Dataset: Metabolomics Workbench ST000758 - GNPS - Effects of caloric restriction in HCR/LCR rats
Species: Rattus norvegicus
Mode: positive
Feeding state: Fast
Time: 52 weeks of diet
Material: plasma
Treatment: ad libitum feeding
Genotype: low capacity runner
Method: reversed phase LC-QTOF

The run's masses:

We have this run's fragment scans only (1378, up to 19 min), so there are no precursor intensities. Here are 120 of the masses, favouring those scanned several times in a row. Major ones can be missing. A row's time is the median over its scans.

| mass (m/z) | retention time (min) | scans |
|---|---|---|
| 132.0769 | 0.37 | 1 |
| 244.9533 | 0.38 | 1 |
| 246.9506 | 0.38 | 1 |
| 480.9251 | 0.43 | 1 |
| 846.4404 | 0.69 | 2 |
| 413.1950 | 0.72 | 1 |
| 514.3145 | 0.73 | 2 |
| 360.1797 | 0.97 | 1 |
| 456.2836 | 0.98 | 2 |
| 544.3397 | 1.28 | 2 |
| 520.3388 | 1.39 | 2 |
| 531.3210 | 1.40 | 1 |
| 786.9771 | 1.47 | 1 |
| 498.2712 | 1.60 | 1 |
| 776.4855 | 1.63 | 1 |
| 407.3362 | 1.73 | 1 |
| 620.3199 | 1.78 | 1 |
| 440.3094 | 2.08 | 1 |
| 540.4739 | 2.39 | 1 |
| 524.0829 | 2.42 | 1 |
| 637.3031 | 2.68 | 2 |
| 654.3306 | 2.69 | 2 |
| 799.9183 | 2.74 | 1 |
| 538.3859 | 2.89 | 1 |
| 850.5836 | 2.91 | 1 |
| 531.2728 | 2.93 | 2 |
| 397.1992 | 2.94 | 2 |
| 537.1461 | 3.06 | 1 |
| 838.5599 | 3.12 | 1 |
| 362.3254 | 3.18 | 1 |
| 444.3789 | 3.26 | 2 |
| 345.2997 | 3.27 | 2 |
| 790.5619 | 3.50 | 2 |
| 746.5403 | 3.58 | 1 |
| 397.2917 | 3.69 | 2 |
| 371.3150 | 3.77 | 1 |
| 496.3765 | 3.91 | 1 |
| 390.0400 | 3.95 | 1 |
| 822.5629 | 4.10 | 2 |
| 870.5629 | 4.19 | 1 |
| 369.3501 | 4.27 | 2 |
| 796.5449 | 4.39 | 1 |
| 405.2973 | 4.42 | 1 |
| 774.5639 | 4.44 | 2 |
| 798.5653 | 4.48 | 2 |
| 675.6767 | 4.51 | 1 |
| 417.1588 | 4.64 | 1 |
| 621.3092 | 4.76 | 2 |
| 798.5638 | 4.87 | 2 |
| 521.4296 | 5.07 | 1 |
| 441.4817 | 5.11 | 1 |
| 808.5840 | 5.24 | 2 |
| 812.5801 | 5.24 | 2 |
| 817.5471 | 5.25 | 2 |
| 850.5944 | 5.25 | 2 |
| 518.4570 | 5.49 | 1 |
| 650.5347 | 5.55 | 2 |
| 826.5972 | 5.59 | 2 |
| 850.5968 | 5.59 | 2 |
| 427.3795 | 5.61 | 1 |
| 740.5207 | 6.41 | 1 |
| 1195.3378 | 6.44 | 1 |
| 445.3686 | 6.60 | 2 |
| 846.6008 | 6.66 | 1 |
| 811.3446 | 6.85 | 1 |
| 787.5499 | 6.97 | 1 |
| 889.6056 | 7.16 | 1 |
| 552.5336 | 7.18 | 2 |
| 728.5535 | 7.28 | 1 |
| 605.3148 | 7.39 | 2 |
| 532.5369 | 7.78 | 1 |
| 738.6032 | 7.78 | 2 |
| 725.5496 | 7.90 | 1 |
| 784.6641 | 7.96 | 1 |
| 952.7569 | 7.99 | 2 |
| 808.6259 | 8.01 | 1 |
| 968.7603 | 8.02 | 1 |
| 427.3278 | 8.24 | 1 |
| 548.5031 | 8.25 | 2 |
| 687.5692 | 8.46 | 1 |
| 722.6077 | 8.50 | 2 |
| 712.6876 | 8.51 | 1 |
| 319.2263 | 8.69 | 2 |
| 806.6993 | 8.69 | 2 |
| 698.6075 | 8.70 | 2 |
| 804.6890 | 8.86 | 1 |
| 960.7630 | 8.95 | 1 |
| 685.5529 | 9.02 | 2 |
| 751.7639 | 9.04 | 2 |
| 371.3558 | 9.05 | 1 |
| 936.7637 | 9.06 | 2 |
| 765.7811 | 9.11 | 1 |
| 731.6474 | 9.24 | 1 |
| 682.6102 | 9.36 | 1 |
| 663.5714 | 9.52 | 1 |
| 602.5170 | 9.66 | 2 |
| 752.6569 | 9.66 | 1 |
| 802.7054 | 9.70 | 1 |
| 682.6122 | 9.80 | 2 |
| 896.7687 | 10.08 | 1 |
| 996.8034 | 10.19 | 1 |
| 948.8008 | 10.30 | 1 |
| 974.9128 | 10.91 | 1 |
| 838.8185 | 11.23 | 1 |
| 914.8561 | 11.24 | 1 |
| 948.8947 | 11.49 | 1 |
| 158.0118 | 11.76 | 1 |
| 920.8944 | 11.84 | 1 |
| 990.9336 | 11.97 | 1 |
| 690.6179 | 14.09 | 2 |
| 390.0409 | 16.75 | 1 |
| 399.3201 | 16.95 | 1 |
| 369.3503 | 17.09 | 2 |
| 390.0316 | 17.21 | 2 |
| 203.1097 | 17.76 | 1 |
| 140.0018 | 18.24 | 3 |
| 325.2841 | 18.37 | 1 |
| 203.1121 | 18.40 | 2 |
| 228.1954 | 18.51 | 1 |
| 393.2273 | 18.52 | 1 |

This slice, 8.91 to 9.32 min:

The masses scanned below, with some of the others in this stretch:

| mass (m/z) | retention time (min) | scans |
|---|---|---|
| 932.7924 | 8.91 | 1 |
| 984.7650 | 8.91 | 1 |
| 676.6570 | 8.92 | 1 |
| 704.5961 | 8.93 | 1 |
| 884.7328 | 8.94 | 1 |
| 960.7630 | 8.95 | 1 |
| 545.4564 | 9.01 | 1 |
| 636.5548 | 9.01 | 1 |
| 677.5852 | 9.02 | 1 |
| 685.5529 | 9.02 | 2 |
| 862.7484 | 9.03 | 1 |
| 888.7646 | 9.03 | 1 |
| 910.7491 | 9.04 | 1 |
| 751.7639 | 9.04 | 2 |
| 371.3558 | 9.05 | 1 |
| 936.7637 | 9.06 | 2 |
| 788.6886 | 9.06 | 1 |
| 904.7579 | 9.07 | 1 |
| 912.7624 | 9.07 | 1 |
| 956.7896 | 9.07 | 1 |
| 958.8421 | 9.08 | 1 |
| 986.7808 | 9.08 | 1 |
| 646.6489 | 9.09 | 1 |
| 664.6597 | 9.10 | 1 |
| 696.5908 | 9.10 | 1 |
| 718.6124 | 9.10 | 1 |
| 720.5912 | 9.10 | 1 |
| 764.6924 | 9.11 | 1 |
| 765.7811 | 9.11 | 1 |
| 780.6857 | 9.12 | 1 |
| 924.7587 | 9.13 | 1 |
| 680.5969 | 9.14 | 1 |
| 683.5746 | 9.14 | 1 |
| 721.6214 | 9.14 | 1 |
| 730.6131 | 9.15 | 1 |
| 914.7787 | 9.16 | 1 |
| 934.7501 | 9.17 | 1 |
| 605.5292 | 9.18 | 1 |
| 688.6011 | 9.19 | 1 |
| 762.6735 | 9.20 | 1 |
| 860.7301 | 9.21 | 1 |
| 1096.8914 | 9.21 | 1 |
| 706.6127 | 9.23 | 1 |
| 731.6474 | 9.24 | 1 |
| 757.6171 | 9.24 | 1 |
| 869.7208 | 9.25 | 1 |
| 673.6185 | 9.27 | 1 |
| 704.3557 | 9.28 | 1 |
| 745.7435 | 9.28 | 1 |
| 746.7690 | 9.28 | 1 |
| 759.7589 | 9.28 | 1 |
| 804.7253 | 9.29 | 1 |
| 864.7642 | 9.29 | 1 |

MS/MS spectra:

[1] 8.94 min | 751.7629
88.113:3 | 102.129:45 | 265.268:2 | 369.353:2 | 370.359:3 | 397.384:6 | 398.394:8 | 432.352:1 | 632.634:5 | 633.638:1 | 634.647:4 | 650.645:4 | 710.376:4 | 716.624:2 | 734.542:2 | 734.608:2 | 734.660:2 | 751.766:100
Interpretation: Low-mass fragments fit 102.129 C6H16N+, 88.113 C5H14N+. Formula candidates: C48H99N2O3+, score 0.24. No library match.

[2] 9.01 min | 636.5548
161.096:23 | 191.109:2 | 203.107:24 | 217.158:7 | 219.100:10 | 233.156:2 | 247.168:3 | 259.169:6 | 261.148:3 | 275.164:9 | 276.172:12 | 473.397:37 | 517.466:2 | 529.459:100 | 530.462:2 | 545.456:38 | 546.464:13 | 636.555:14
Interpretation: C39H74NO5+; most likely C39H70O5 as [M+NH4]+. No structure assigned. Some main peaks are unassigned, so the spectrum may be mixed.

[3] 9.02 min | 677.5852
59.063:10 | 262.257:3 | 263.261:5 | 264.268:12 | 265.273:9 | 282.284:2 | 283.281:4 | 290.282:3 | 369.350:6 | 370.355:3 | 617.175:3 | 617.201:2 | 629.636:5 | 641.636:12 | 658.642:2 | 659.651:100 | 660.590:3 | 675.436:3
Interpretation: Ion formula probably C41H77N2O5+. Another ion of the same compound would help confirm this. Some main peaks are unassigned, so the spectrum may be mixed.

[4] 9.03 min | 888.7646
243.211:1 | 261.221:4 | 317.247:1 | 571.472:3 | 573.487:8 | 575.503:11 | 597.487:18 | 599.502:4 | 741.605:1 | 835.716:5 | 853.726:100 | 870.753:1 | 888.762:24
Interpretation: C55H102NO7+; most likely C55H98O7 as [M+NH4]+. No structure assigned. Likely class: Glycerolipids.
Assigned peaks: 261.221: C18H29O+ | 573.487: C37H65O4+ | 575.503: C37H67O4+ | 835.716: C55H95O5+ | 853.726: C55H97O6+ | 888.762: precursor

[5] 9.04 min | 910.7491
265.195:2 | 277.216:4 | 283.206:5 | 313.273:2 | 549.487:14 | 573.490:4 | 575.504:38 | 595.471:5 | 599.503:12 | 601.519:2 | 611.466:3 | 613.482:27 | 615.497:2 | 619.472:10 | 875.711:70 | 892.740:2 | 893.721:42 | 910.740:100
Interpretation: Neutral losses: NH3 to 893.721, H2O + NH3 to 875.711. No formula scored well. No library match.

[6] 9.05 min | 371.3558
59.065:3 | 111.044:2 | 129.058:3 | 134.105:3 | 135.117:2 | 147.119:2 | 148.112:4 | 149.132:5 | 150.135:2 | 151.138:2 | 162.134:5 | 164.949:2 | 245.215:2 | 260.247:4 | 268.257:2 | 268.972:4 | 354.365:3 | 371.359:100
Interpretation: Low-mass fragments fit 148.112 C10H14N+, 135.117 C10H15+. No formula scored well. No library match.

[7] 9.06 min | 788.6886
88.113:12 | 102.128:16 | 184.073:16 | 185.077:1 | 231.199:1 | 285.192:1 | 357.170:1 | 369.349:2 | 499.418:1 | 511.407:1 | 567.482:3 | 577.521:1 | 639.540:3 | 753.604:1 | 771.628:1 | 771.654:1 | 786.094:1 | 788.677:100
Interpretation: Low-mass fragments fit 102.128 C6H16N+, 88.113 C5H14N+. No formula scored well. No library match.

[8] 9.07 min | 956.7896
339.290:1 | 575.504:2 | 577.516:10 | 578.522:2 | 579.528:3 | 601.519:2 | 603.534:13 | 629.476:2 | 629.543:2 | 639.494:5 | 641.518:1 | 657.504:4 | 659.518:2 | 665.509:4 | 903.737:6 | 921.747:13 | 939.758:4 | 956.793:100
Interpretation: Ion formula probably C59H106NO8+.

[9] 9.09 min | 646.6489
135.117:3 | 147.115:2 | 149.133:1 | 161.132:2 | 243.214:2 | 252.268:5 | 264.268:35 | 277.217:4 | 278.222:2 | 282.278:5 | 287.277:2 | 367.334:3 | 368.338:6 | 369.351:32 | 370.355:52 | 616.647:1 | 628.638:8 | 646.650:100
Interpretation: Ion formula probably C43H84NO2+.

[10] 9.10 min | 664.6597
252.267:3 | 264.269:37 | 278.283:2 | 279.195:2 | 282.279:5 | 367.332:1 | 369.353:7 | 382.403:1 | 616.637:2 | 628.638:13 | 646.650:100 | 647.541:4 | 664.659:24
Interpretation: [M+H]+ of Cer 18:1;O2/25:0, C43H85NO3 (rule-based lipid annotation). Double-bond positions are not determined.
Assigned peaks: 264.269: C18H34N+ | 282.279: C18H36NO+ | 628.638: C43H82NO+ | 646.650: C43H84NO2+ | 664.659: precursor

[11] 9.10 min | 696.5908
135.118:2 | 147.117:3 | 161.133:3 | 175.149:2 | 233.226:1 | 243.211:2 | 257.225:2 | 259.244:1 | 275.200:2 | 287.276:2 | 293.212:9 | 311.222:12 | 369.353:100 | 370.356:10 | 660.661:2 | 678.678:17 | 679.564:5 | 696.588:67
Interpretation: Formula candidates: C45H78NO4+, score 0.74; C40H78N3O6+, score 0.10. If right, neutral C45H74O4, [M+NH4]+. Under C45H78NO4+: peaks explained: 679.564 C45H75O4+, 369.353 C27H45+, 311.222 C18H31O4+, 293.212 C18H29O3+. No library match.

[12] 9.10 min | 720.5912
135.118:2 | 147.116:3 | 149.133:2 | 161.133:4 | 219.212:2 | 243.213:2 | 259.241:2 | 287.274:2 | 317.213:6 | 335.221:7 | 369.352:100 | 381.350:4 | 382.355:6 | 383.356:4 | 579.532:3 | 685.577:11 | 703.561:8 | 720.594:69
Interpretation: [M+NH4]+ of C47H74O4; best candidate, uncertain: CCCCCC(O)C=CC1C(=O)C=CC1CC=CCCCC(=O)OC1CCC2(C)C(=CCC3C2CCC2(C)C(C(C)CCCC(C)C)CCC32)C1. Likely class: Steroids and steroid derivatives.
Assigned peaks: 317.213: C20H29O3+ | 335.221: C20H31O4+ | 369.352: C27H45+ | 381.350: C28H45+ | 685.577: C47H75NO2+• | 720.594: precursor
Structure candidates for C47H74O4 [M+NH4]+, most likely first: CCCCCC(O)C=CC1C(=O)C=CC1CC=CCCCC(=O)OC1CCC2(C)C(=CCC3C2CCC2(C)C(C(C)CCCC(C)C)CCC32)C1, p=0.60 | none of these, p=0.40

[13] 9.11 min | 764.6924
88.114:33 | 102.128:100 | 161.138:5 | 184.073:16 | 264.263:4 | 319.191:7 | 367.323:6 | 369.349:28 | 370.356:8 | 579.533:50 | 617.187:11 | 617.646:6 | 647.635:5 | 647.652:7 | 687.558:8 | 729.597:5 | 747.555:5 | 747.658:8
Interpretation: Ion formula probably C51H90NO3+. A better scan would help confirm this.

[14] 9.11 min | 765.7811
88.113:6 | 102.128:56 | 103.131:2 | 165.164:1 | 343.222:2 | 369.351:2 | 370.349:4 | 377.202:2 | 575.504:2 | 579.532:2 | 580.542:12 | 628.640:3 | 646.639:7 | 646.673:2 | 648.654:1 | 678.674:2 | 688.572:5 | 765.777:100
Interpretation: Low-mass fragments fit 102.128 C6H16N+, 88.113 C5H14N+. No formula scored well. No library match.

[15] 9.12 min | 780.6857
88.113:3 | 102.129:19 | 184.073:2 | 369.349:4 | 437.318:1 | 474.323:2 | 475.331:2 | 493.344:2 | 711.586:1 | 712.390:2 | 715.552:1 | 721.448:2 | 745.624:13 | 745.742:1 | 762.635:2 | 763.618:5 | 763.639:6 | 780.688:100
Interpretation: Low-mass fragments fit 102.129 C6H16N+, 88.113 C5H14N+. No formula scored well. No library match.

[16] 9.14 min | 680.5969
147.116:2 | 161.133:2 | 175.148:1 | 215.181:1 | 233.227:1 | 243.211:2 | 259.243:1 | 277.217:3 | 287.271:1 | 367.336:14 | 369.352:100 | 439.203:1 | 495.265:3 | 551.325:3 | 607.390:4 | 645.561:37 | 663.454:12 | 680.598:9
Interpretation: C45H78NO3+; most likely C45H74O3 as [M+NH4]+. No structure assigned. Likely class: Steroids and steroid derivatives.
Assigned peaks: 367.336: C27H43+ | 369.352: C27H45+ | 645.561: C45H73O2+ | 680.598: precursor

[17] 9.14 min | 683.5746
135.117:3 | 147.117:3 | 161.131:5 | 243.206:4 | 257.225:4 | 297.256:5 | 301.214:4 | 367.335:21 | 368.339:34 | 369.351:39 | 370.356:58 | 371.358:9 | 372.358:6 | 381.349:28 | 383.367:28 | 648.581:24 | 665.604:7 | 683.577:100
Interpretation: Ion formula probably C48H75O2+.

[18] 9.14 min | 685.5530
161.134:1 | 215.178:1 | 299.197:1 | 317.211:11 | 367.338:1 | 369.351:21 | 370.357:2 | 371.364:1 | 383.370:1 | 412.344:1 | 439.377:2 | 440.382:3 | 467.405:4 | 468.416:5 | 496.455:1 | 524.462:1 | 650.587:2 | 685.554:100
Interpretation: Ion formula probably C47H73O3+. Another ion of the same compound would help confirm this.
Assigned peaks: 161.134: C12H17+ | 215.178: C16H23+ | 317.211: C20H29O3+ | 369.351: C27H45+ | 383.370: C28H47+ | 685.554: precursor

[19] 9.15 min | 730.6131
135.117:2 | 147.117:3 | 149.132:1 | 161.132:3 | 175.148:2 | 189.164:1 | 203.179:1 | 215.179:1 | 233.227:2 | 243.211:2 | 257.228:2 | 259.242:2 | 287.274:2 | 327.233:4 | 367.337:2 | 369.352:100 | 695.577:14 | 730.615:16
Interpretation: Likely the lipid CE 22:6;O (C49H76O3, [M+NH4]+).
Assigned peaks: 369.352: C27H45+ | 695.577: C49H75O2+ | 730.615: precursor

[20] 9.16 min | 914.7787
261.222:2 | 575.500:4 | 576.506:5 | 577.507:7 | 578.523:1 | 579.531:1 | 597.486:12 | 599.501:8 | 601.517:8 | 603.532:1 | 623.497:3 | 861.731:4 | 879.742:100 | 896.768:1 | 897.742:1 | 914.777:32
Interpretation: Ion formula probably C57H104NO7+.
Assigned peaks: 597.486: C39H65O4+ | 599.501: C39H67O4+ | 601.517: C39H69O4+ | 861.731: C57H97O5+ | 879.742: C57H99O6+ | 914.777: precursor

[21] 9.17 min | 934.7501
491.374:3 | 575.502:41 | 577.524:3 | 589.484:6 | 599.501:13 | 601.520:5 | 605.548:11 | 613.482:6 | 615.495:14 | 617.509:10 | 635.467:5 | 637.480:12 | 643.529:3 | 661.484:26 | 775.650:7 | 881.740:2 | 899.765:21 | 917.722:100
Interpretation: Ion formula probably C57H101NNaO7+. Another ion of the same compound would help confirm this.
Assigned peaks: 615.495: C37H68NaO5+ | 617.509: C37H70NaO5+ | 635.467: C39H64NaO5+ | 661.484: C41H66NaO5+ | 775.650: C48H87O7+ | 917.722: C57H98NaO7+

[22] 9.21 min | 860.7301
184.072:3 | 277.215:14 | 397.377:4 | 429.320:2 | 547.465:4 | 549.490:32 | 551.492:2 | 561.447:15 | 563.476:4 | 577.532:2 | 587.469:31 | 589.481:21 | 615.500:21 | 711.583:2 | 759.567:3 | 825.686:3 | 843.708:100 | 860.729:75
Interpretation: Ion formula probably C53H98NO7+.
Assigned peaks: 549.490: C35H65O4+ | 587.469: C37H63O5+ | 589.481: C37H65O5+ | 615.500: C39H67O5+ | 843.708: C53H95O7+ | 860.729: precursor

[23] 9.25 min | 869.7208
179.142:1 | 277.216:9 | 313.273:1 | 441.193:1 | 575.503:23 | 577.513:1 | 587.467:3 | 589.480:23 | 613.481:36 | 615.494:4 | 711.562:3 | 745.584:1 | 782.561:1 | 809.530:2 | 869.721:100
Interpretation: Ion formula probably C55H97O7+.
Assigned peaks: 277.216: C18H29O2+ | 575.503: C37H67O4+ | 587.467: C37H63O5+ | 613.481: C39H65O5+ | 869.721: precursor

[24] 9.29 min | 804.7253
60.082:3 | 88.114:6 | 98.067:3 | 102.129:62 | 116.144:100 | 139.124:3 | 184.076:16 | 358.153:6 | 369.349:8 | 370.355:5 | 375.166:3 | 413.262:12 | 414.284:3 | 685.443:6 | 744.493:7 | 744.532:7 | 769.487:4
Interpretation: Low-mass fragments fit 116.144 C7H18N+, 102.129 C6H16N+. No formula scored well. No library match.

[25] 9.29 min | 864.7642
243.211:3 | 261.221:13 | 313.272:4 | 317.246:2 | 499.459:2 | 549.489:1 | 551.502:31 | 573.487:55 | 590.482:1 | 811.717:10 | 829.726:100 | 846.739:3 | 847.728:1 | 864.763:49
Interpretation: C53H102NO7+; most likely C53H98O7 as [M+NH4]+. No structure assigned. Likely class: Glycerolipids.
Assigned peaks: 261.221: C18H29O+ | 551.502: C35H67O4+ | 811.717: C53H95O5+ | 829.726: C53H97O6+ | 864.763: precursor

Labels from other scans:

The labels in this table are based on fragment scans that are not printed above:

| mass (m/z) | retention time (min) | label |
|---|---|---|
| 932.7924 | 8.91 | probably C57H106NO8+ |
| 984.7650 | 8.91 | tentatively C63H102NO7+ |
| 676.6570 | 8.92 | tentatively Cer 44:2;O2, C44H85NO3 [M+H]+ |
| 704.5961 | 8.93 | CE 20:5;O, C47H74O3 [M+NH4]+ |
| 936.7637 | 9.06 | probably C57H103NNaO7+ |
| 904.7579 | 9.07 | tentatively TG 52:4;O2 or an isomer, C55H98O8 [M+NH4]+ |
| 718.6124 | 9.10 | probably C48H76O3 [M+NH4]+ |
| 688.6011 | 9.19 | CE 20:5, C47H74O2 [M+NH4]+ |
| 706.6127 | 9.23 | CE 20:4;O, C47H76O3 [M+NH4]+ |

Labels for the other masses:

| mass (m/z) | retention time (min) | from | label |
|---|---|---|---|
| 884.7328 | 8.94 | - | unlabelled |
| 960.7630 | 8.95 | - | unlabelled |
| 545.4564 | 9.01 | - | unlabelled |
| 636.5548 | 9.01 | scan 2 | probably C39H70O5 [M+NH4]+ (the spectrum may be mixed) |
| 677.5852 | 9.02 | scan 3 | tentatively C41H77N2O5+ (the spectrum may be mixed) |
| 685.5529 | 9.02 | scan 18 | tentatively C47H73O3+ |
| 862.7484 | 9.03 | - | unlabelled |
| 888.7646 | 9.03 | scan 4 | probably C55H98O7 [M+NH4]+ |
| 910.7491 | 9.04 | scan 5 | unlabelled |
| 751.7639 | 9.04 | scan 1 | unlabelled |
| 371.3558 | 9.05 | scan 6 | unlabelled |
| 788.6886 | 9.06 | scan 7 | unlabelled |
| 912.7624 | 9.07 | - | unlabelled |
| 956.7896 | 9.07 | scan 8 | tentatively C59H106NO8+ |
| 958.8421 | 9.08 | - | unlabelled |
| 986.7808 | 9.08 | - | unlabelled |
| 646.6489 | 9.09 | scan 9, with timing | probably [M+H-H2O]+ of the molecule that gives 664.6597 (Cer 18:1;O2/25:0) |
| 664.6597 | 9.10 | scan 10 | Cer 18:1;O2/25:0, C43H85NO3 [M+H]+ |
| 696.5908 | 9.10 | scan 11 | unlabelled |
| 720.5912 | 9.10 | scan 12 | tentatively CCCCCC(O)C=CC1C(=O)C=CC1CC=CCCCC(=O)OC1CCC2(C)C(=CCC3C2CCC2(C)C(C(C)CCCC(C)C)CCC32)C1, C47H74O4 [M+NH4]+ |
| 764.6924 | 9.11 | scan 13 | tentatively C51H90NO3+ |
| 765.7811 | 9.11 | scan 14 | unlabelled |
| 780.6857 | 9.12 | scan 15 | unlabelled |
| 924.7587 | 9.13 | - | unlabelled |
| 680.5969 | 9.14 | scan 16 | probably C45H74O3 [M+NH4]+ |
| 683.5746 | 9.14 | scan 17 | tentatively C48H75O2+ |
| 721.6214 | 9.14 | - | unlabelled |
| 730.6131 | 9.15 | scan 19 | likely CE 22:6;O, C49H76O3 [M+NH4]+ |
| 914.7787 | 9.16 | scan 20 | tentatively C57H104NO7+ |
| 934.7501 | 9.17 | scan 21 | tentatively C57H101NNaO7+ |
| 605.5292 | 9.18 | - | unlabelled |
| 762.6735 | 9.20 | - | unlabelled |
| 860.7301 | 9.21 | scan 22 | tentatively C53H98NO7+ |
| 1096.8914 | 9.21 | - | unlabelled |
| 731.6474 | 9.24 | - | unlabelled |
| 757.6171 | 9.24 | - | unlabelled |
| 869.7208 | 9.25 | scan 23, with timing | tentatively C55H97O7+, though it may just be [M+Na]+ of the molecule that gives 864.7642 (C53H98O7) |
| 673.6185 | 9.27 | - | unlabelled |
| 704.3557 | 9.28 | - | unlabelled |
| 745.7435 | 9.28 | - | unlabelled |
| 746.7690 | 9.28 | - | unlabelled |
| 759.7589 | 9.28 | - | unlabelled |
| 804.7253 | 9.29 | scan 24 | unlabelled |
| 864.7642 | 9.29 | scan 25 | probably C53H98O7 [M+NH4]+ |

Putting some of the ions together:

- At 9.10 min, 2 masses probably come from one molecule, Cer 18:1;O2/25:0 (C43H85NO3): 664.6597 [M+H]+ and 646.6489 [M+H-H2O]+.